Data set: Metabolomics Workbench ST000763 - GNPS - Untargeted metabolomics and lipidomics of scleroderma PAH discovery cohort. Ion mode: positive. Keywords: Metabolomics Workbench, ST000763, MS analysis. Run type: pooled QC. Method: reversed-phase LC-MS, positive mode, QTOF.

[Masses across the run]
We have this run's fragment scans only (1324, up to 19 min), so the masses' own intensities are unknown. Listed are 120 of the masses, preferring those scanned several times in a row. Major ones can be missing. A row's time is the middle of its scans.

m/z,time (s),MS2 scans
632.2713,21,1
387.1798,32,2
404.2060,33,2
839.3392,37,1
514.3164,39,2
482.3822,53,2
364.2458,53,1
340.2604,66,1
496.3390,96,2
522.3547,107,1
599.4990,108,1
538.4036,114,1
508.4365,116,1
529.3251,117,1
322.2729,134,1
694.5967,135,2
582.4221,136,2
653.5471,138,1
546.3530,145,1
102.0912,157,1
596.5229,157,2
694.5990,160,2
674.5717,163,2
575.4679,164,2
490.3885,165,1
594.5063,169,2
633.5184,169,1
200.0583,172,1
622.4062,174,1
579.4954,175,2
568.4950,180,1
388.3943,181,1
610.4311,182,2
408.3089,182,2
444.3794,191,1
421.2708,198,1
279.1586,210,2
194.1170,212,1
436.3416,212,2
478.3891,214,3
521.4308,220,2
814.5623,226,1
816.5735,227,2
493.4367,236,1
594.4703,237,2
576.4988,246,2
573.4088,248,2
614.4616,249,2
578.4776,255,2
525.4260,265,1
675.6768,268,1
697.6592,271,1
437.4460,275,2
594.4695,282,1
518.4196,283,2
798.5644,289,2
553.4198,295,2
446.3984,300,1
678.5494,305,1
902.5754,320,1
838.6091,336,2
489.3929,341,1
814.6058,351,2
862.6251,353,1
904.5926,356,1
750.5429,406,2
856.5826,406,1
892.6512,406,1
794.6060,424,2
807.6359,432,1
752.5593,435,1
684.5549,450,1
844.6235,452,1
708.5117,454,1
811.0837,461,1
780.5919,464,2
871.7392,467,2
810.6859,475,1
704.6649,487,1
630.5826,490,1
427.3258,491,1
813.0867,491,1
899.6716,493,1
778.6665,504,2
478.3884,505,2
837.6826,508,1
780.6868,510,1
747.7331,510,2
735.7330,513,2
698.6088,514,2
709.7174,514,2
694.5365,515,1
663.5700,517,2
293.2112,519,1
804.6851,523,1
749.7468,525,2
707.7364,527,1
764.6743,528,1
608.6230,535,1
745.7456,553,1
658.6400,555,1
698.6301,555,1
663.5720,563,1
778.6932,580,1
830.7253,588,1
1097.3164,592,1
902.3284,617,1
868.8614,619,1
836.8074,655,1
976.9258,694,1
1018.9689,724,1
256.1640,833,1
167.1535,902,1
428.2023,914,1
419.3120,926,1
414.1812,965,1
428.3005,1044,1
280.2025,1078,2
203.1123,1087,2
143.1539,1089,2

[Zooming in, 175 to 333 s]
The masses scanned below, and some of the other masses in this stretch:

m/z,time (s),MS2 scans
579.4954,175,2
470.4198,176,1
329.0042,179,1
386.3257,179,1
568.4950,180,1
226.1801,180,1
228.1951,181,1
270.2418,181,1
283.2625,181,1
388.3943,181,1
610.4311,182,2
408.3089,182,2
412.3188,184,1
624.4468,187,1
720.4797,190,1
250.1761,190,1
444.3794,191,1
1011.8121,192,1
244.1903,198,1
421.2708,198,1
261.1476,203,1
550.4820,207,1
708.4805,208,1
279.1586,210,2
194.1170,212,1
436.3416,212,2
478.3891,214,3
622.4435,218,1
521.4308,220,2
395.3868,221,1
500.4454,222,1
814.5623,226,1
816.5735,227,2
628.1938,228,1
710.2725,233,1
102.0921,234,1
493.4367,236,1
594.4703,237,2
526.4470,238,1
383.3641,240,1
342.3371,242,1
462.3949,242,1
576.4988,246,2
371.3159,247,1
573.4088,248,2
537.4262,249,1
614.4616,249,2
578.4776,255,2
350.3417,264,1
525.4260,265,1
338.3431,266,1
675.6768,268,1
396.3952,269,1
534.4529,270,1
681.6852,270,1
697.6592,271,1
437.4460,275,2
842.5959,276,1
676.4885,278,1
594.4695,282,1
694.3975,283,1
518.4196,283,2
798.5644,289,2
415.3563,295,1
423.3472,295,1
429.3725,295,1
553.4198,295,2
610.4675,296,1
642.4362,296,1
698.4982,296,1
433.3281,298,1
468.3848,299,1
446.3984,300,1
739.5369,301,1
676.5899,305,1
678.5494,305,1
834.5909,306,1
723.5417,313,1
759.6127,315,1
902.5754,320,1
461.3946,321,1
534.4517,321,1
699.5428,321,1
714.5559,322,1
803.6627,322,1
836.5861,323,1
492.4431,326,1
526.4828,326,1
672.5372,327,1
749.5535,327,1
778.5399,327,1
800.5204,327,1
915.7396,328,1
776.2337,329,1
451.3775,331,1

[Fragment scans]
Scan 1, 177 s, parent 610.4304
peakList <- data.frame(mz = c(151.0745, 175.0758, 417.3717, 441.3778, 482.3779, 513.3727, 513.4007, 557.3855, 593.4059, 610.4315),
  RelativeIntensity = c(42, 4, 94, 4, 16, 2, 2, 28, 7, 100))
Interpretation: Likely formula C34H56O8 ([M+NH4]+, ion C34H60NO8+). (p = 1.00). Likely class: Prenol lipids.
Possible structures for C34H56O8 [M+NH4]+ (probability): 0.19 Cc1c(OC2OC(C(=O)O)C(O)C(O)C2O)cc2c(c1C)OC(C)(CCCC(C)CCCC(C)CCCC(C)C)CC2 (in silico); 0.81 not listed
Assigned peaks: m/z 417.3717 C28H49O2+; m/z 482.3779 C32H50O3+•; m/z 557.3855 C34H53O6+ (loss of 2 H2O + NH3); m/z 593.4059 C34H57O8+ (loss of NH3); m/z 610.4315 C34H60NO8+ (precursor)

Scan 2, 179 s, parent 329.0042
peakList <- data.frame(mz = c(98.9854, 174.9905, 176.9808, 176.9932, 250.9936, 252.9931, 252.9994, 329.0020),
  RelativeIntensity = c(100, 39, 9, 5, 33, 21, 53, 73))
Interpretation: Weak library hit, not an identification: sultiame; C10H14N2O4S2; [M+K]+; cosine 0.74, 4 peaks.

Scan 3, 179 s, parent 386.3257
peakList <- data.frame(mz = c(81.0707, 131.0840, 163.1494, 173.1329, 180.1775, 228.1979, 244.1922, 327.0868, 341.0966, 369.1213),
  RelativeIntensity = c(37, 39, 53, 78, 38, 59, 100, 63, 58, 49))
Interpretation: Ion formula probably C22H44NO4+.

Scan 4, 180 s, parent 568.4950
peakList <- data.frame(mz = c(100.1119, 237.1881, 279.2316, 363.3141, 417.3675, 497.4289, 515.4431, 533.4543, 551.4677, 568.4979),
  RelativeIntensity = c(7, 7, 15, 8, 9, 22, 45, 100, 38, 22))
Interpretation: Ion formula probably C34H66NO5+. (p = 0.58).
Assigned peaks: m/z 279.2316 C18H31O2+; m/z 533.4543 C34H61O4+ (loss of H2O + NH3); m/z 551.4677 C34H63O5+ (loss of NH3); m/z 568.4979 C34H66NO5+ (precursor)

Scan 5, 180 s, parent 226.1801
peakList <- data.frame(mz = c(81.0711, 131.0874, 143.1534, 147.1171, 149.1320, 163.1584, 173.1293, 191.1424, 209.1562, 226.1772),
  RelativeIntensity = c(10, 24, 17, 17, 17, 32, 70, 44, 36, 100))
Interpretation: Losses from the precursor: H2O + NH3 to 191.1424. By mass alone: 149.1320 C11H17+, 81.0711 C6H9+.

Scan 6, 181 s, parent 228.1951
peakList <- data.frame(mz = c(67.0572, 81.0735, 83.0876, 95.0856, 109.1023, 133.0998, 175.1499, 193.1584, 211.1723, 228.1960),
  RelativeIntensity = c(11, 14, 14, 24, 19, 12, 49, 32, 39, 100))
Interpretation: Ion formula C13H26NO2+; adduct and structure open.

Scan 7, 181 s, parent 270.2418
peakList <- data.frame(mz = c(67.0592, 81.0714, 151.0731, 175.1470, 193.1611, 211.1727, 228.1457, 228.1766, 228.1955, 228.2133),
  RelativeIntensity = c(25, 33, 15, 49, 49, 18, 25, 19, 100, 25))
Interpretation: Losses from the precursor: C3H6 to 228.1955.

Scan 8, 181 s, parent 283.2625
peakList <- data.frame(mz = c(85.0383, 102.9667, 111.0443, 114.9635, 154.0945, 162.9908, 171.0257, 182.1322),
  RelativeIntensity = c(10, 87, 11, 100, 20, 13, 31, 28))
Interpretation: Ion formula probably C18H35O2+. Possibly formed in the source. Some main peaks are unassigned, so the spectrum may be mixed.

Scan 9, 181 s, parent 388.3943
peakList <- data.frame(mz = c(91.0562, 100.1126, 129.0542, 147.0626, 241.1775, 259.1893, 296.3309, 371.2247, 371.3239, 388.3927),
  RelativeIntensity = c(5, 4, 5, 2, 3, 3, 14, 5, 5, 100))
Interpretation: Ion formula C27H50N+; adduct and structure open. This scan alone may not settle the call.

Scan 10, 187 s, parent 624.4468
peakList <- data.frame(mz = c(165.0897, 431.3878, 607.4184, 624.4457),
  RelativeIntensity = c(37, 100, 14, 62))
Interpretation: Likely formula C35H58O8 ([M+NH4]+, ion C35H62NO8+). (p = 1.00). Likely class: Prenol lipids.
Possible structures for C35H58O8 [M+NH4]+ (probability): 0.23 Cc1c(C)c2c(c(C)c1OC1OC(C(=O)O)C(O)C(O)C1O)CCC(C)(CCCC(C)CCCC(C)CCCC(C)C)O2 (in silico); 0.77 not listed
Assigned peaks: m/z 431.3878 C29H51O2+; m/z 607.4184 C35H59O8+ (loss of NH3); m/z 624.4457 C35H62NO8+ (precursor)

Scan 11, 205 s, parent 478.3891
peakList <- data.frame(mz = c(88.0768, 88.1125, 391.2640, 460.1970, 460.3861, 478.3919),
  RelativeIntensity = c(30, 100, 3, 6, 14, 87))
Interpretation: Ion formula C29H52NO4+; adduct and structure open. (p = 0.98). Likely class: Steroids and steroid derivatives.
Assigned peaks: m/z 88.0768 C4H10NO+; m/z 88.1125 C5H14N+; m/z 478.3919 C29H52NO4+ (precursor)

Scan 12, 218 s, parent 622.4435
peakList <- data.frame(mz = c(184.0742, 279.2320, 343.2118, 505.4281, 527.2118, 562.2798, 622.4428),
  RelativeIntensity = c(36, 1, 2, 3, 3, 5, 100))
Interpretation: [M+H]+ of PC 24:0, C32H64NO8P (rule-based lipid annotation).
Assigned peaks: m/z 184.0742 C5H15NO4P+; m/z 622.4428 C32H65NO8P+ (precursor)

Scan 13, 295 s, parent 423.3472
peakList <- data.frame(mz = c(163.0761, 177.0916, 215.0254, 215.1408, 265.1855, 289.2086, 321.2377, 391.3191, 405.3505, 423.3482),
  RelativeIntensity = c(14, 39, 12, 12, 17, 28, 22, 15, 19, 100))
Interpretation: Ion formula probably C26H47O4+. This scan alone may not settle the call.

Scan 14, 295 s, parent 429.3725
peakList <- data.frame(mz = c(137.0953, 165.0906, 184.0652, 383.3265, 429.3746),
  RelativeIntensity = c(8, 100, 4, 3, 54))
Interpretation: Likely formula C29H48O2 ([M+H]+, ion C29H49O2+). (p = 0.83). Likely class: Prenol lipids.
Possible structures for C29H48O2 [M+H]+ (probability): 0.19 Cc1c(C)c2c(c(C)c1O)CCC(C)(C=CCC(C)CCCC(C)CCCC(C)C)O2; 0.05 Cc1c(C)c2c(c(C)c1O)CCC(C)(CCCC(C)CCCC(C)CCC1CC1C)O2; 0.04 C=C(C)C(CCC(C)CCCC(C)C)CCC1(C)CCc2c(C)c(O)c(C)c(C)c2O1; 0.03 CCCCCCCCCCCCCC=CCC1(C)CCc2c(C)c(O)c(C)c(C)c2O1; 0.69 not listed
Assigned peaks: m/z 137.0953 C9H13O+; m/z 165.0906 C10H13O2+; m/z 429.3746 C29H49O2+ (precursor)

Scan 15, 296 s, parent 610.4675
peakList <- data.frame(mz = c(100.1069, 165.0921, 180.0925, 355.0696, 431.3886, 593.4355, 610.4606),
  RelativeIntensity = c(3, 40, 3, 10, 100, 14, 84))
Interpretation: Formula candidates: C35H64NO7+, score 0.37.

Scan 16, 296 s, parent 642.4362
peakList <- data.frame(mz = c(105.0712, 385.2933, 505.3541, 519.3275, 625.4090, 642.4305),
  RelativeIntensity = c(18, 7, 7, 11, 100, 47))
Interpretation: Ion formula probably C38H60NO7+. (p = 0.51).
Possible structures for C38H56O7 [M+NH4]+ (probability): 0.10 CCCCCCCCCCCCCCCC(=O)OCC(O)C1OC(c2ccc(C)cc2)OC2COC(c3ccc(C)cc3)OC21 (in silico); 0.90 not listed
Assigned peaks: m/z 385.2933 C22H41O5+; m/z 505.3541 C30H49O6+; m/z 625.4090 C38H57O7+ (loss of NH3); m/z 642.4305 C38H60NO7+ (precursor)

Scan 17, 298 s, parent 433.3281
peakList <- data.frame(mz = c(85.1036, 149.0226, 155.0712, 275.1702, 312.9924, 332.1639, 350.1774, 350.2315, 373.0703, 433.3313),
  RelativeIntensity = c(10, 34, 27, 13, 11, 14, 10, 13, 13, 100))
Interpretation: By mass alone: 155.0712 C8H11O3+.

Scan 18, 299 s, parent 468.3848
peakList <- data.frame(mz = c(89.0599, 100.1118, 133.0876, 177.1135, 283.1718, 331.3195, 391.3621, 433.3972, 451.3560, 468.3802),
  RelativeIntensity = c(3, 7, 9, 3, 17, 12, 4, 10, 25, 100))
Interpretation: By mass alone: 100.1118 C6H14N+, 89.0599 C4H9O2+.

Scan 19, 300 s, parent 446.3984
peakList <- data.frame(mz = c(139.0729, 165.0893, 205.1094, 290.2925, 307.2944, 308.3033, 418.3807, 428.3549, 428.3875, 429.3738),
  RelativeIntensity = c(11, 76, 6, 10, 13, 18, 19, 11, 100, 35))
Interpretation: Appears at about the same time as scan 14, and together they fit one molecule, C29H48O2, as [M+H]+ there and [M+NH4]+ here. So this ion is probably C29H52NO2+.
Assigned peaks: m/z 418.3807 C28H50O2+•; m/z 428.3875 C29H50NO+ (loss of H2O); m/z 429.3738 C29H49O2+ (loss of NH3)

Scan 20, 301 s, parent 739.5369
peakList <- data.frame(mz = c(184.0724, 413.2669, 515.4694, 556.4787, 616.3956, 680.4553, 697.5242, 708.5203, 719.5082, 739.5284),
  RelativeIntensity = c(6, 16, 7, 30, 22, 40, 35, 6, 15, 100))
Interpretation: Losses from the precursor: C2H2O to 697.5242.

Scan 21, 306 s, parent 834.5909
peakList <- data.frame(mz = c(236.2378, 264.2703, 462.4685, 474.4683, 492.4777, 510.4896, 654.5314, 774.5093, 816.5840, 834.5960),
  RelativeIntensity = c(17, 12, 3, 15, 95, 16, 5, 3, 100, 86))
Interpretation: Tentatively the lipid Hex2Cer 32:1;O2 (C44H83NO13, [M+H]+). (p = 0.57).
Assigned peaks: m/z 236.2378 C16H30N+; m/z 264.2703 C18H34N+; m/z 474.4683 C32H60NO+; m/z 492.4777 C32H62NO2+; m/z 510.4896 C32H64NO3+; m/z 654.5314 C38H72NO7+; m/z 816.5840 C44H82NO12+ (loss of H2O); m/z 834.5960 C44H84NO13+ (precursor)

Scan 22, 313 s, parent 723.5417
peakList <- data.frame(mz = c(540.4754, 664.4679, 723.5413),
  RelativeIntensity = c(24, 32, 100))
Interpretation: Tentatively the lipid SM 34:2;O2 (C39H77N2O6P, [M+Na]+). (p = 0.55).
Assigned peaks: m/z 664.4679 C36H68NNaO6P+ (loss of C3H9N); m/z 723.5413 C39H77N2NaO6P+ (precursor)

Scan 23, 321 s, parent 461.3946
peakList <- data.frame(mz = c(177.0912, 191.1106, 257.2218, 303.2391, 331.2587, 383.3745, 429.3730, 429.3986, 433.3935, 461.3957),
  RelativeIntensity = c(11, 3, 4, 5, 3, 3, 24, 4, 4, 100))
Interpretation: Unassigned.

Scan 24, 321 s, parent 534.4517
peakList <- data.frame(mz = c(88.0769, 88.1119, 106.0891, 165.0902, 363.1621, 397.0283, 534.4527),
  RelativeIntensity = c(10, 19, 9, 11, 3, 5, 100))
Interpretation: Ion formula probably C33H60NO4+. This scan alone may not settle the call. (p = 0.77).
Assigned peaks: m/z 88.0769 C4H10NO+; m/z 88.1119 C5H14N+; m/z 534.4527 C33H60NO4+ (precursor)

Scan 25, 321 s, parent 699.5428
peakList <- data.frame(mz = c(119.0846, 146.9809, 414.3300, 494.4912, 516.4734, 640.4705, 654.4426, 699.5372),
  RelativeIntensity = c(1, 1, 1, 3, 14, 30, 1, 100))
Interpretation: Likely formula C37H77N2O6P ([M+Na]+, ion C37H77N2NaO6P+). (p = 0.96).
Assigned peaks: m/z 494.4912 C32H64NO2+; m/z 640.4705 C34H68NNaO6P+ (loss of C3H9N); m/z 699.5372 C37H77N2NaO6P+ (precursor)

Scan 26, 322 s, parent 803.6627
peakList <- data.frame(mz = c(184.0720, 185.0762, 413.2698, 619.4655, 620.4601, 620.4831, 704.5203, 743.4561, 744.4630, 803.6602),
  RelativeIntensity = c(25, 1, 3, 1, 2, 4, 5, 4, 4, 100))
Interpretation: Ion formula probably C45H92N2O7P+. This scan alone may not settle the call.

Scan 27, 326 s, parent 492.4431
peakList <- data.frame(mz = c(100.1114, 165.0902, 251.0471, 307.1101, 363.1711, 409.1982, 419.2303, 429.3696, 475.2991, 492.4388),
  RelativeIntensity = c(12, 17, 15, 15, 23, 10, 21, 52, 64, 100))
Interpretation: Ion formula probably C31H58NO3+. This scan alone may not settle the call.

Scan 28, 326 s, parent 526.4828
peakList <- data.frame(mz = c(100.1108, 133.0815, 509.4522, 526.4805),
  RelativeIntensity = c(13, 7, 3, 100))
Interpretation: Ion formula probably C32H64NO4+. This scan alone may not settle the call.

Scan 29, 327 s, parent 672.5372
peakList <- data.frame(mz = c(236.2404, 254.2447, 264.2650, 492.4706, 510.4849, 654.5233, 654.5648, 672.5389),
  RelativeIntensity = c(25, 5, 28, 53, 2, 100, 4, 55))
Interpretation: Ion formula probably C38H74NO8+. This scan alone may not settle the call.

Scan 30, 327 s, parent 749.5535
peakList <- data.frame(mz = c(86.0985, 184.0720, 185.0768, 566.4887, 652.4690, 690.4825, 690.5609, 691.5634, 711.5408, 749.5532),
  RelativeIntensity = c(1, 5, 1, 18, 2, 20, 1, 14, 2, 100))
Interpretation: Likely formula C41H79N2O6P ([M+Na]+, ion C41H79N2NaO6P+).

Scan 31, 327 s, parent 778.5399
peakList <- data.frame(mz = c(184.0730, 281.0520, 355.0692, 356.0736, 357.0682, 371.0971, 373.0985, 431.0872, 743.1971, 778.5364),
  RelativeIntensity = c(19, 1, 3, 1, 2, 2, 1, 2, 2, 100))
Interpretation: phosphatidylcholine; PC 36:6; C44H76NO8P; [M+H]+.
Assigned peaks: m/z 184.0730 C5H15NO4P+; m/z 778.5364 C44H77NO8P+ (precursor)

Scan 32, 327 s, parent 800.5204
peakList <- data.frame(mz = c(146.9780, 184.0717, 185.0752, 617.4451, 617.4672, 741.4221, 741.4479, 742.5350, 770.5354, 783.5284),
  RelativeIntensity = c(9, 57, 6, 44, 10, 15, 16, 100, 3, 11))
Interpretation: Elutes with scan 31, and together they fit one molecule, C44H76NO8P, as [M+H]+ there and [M+Na]+ here. That would make the ion C44H76NNaO8P+.

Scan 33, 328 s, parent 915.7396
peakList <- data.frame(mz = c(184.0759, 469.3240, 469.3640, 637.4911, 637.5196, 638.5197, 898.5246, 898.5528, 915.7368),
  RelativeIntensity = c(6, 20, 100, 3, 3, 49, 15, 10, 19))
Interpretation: Ion formula probably C58H100NaO6+. (p = 0.72).
Assigned peaks: m/z 469.3640 C29H50NaO3+; m/z 915.7368 C58H100NaO6+ (precursor)

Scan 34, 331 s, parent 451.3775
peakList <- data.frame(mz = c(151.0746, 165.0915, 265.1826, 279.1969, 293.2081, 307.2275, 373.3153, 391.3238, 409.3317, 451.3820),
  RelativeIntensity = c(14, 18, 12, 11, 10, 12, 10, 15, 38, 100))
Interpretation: Formula candidates: C28H51O4+, score 0.59. If right, neutral C28H50O4, [M+H]+. If C28H51O4+: assigned product ions: 409.3317 C25H45O4+, 391.3238 C25H43O3+, 307.2275 C19H31O3+, 279.1969 C17H27O3+, 165.0915 C10H13O2+, 151.0746 C9H11O2+. Losses from the precursor: C3H6 to 409.3317.

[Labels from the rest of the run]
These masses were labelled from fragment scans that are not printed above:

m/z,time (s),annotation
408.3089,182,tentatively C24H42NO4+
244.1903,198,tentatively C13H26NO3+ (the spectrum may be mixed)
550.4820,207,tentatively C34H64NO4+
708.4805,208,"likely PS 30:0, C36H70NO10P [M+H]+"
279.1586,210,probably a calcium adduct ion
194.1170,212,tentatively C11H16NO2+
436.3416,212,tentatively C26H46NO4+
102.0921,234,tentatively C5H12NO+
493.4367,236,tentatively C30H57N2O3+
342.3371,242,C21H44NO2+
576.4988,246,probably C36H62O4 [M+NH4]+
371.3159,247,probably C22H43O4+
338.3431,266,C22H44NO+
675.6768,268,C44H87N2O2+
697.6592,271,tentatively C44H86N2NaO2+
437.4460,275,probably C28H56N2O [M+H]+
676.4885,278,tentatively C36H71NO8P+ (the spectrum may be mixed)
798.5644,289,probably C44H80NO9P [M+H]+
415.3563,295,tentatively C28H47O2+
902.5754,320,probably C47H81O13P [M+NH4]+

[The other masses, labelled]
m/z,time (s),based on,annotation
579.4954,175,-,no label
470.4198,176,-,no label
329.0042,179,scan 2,no label
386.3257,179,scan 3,tentatively C22H44NO4+
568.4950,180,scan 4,tentatively C34H66NO5+
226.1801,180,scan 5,no label
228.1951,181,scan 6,probably C13H26NO2+
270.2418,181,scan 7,no label
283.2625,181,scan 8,tentatively C18H35O2+ (the spectrum may be mixed)
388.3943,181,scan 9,probably C27H50N+
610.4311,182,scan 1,probably C34H56O8 [M+NH4]+
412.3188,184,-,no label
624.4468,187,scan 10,probably C35H58O8 [M+NH4]+
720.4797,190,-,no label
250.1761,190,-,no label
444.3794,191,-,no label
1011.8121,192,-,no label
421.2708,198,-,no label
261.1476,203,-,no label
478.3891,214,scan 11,C29H52NO4+
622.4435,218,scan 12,"PC 24:0, C32H64NO8P [M+H]+"
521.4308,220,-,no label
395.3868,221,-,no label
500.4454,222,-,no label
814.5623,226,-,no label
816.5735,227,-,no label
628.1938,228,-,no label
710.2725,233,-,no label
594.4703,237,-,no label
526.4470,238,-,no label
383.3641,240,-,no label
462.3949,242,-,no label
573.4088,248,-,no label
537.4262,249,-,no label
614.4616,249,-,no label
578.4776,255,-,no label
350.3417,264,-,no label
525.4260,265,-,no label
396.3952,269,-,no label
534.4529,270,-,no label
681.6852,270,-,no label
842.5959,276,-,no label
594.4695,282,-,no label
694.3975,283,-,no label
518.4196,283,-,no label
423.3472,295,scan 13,tentatively C26H47O4+
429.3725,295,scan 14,probably C29H48O2 [M+H]+
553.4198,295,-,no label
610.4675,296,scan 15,no label
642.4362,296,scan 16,tentatively C38H60NO7+
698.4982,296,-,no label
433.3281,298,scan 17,no label
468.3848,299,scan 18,no label
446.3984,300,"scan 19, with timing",probably [M+NH4]+ of the molecule that gives 429.3725 (C29H48O2)
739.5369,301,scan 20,no label
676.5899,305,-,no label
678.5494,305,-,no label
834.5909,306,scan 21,"tentatively Hex2Cer 32:1;O2, C44H83NO13 [M+H]+"
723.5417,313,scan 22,"tentatively SM 34:2;O2, C39H77N2O6P [M+Na]+"
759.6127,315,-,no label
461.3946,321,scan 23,no label
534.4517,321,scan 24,tentatively C33H60NO4+
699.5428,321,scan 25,probably C37H77N2O6P [M+Na]+
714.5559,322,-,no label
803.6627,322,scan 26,tentatively C45H92N2O7P+
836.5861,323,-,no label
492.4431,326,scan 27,tentatively C31H58NO3+
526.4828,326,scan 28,tentatively C32H64NO4+
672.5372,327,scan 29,tentatively C38H74NO8+
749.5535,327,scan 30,probably C41H79N2O6P [M+Na]+
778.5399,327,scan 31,"PC 36:6, C44H76NO8P [M+H]+"
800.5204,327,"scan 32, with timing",probably [M+Na]+ of the molecule that gives 778.5399 (PC 36:6)
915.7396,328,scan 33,tentatively C58H100NaO6+
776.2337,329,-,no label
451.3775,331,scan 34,no label

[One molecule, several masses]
- At 295 s, 2 masses probably come from one molecule, C29H48O2: 429.3725 [M+H]+ and 446.3984 [M+NH4]+.
- At 327 s, 2 masses probably come from one molecule, PC 36:6 (C44H76NO8P): 778.5399 [M+H]+ and 800.5204 [M+Na]+.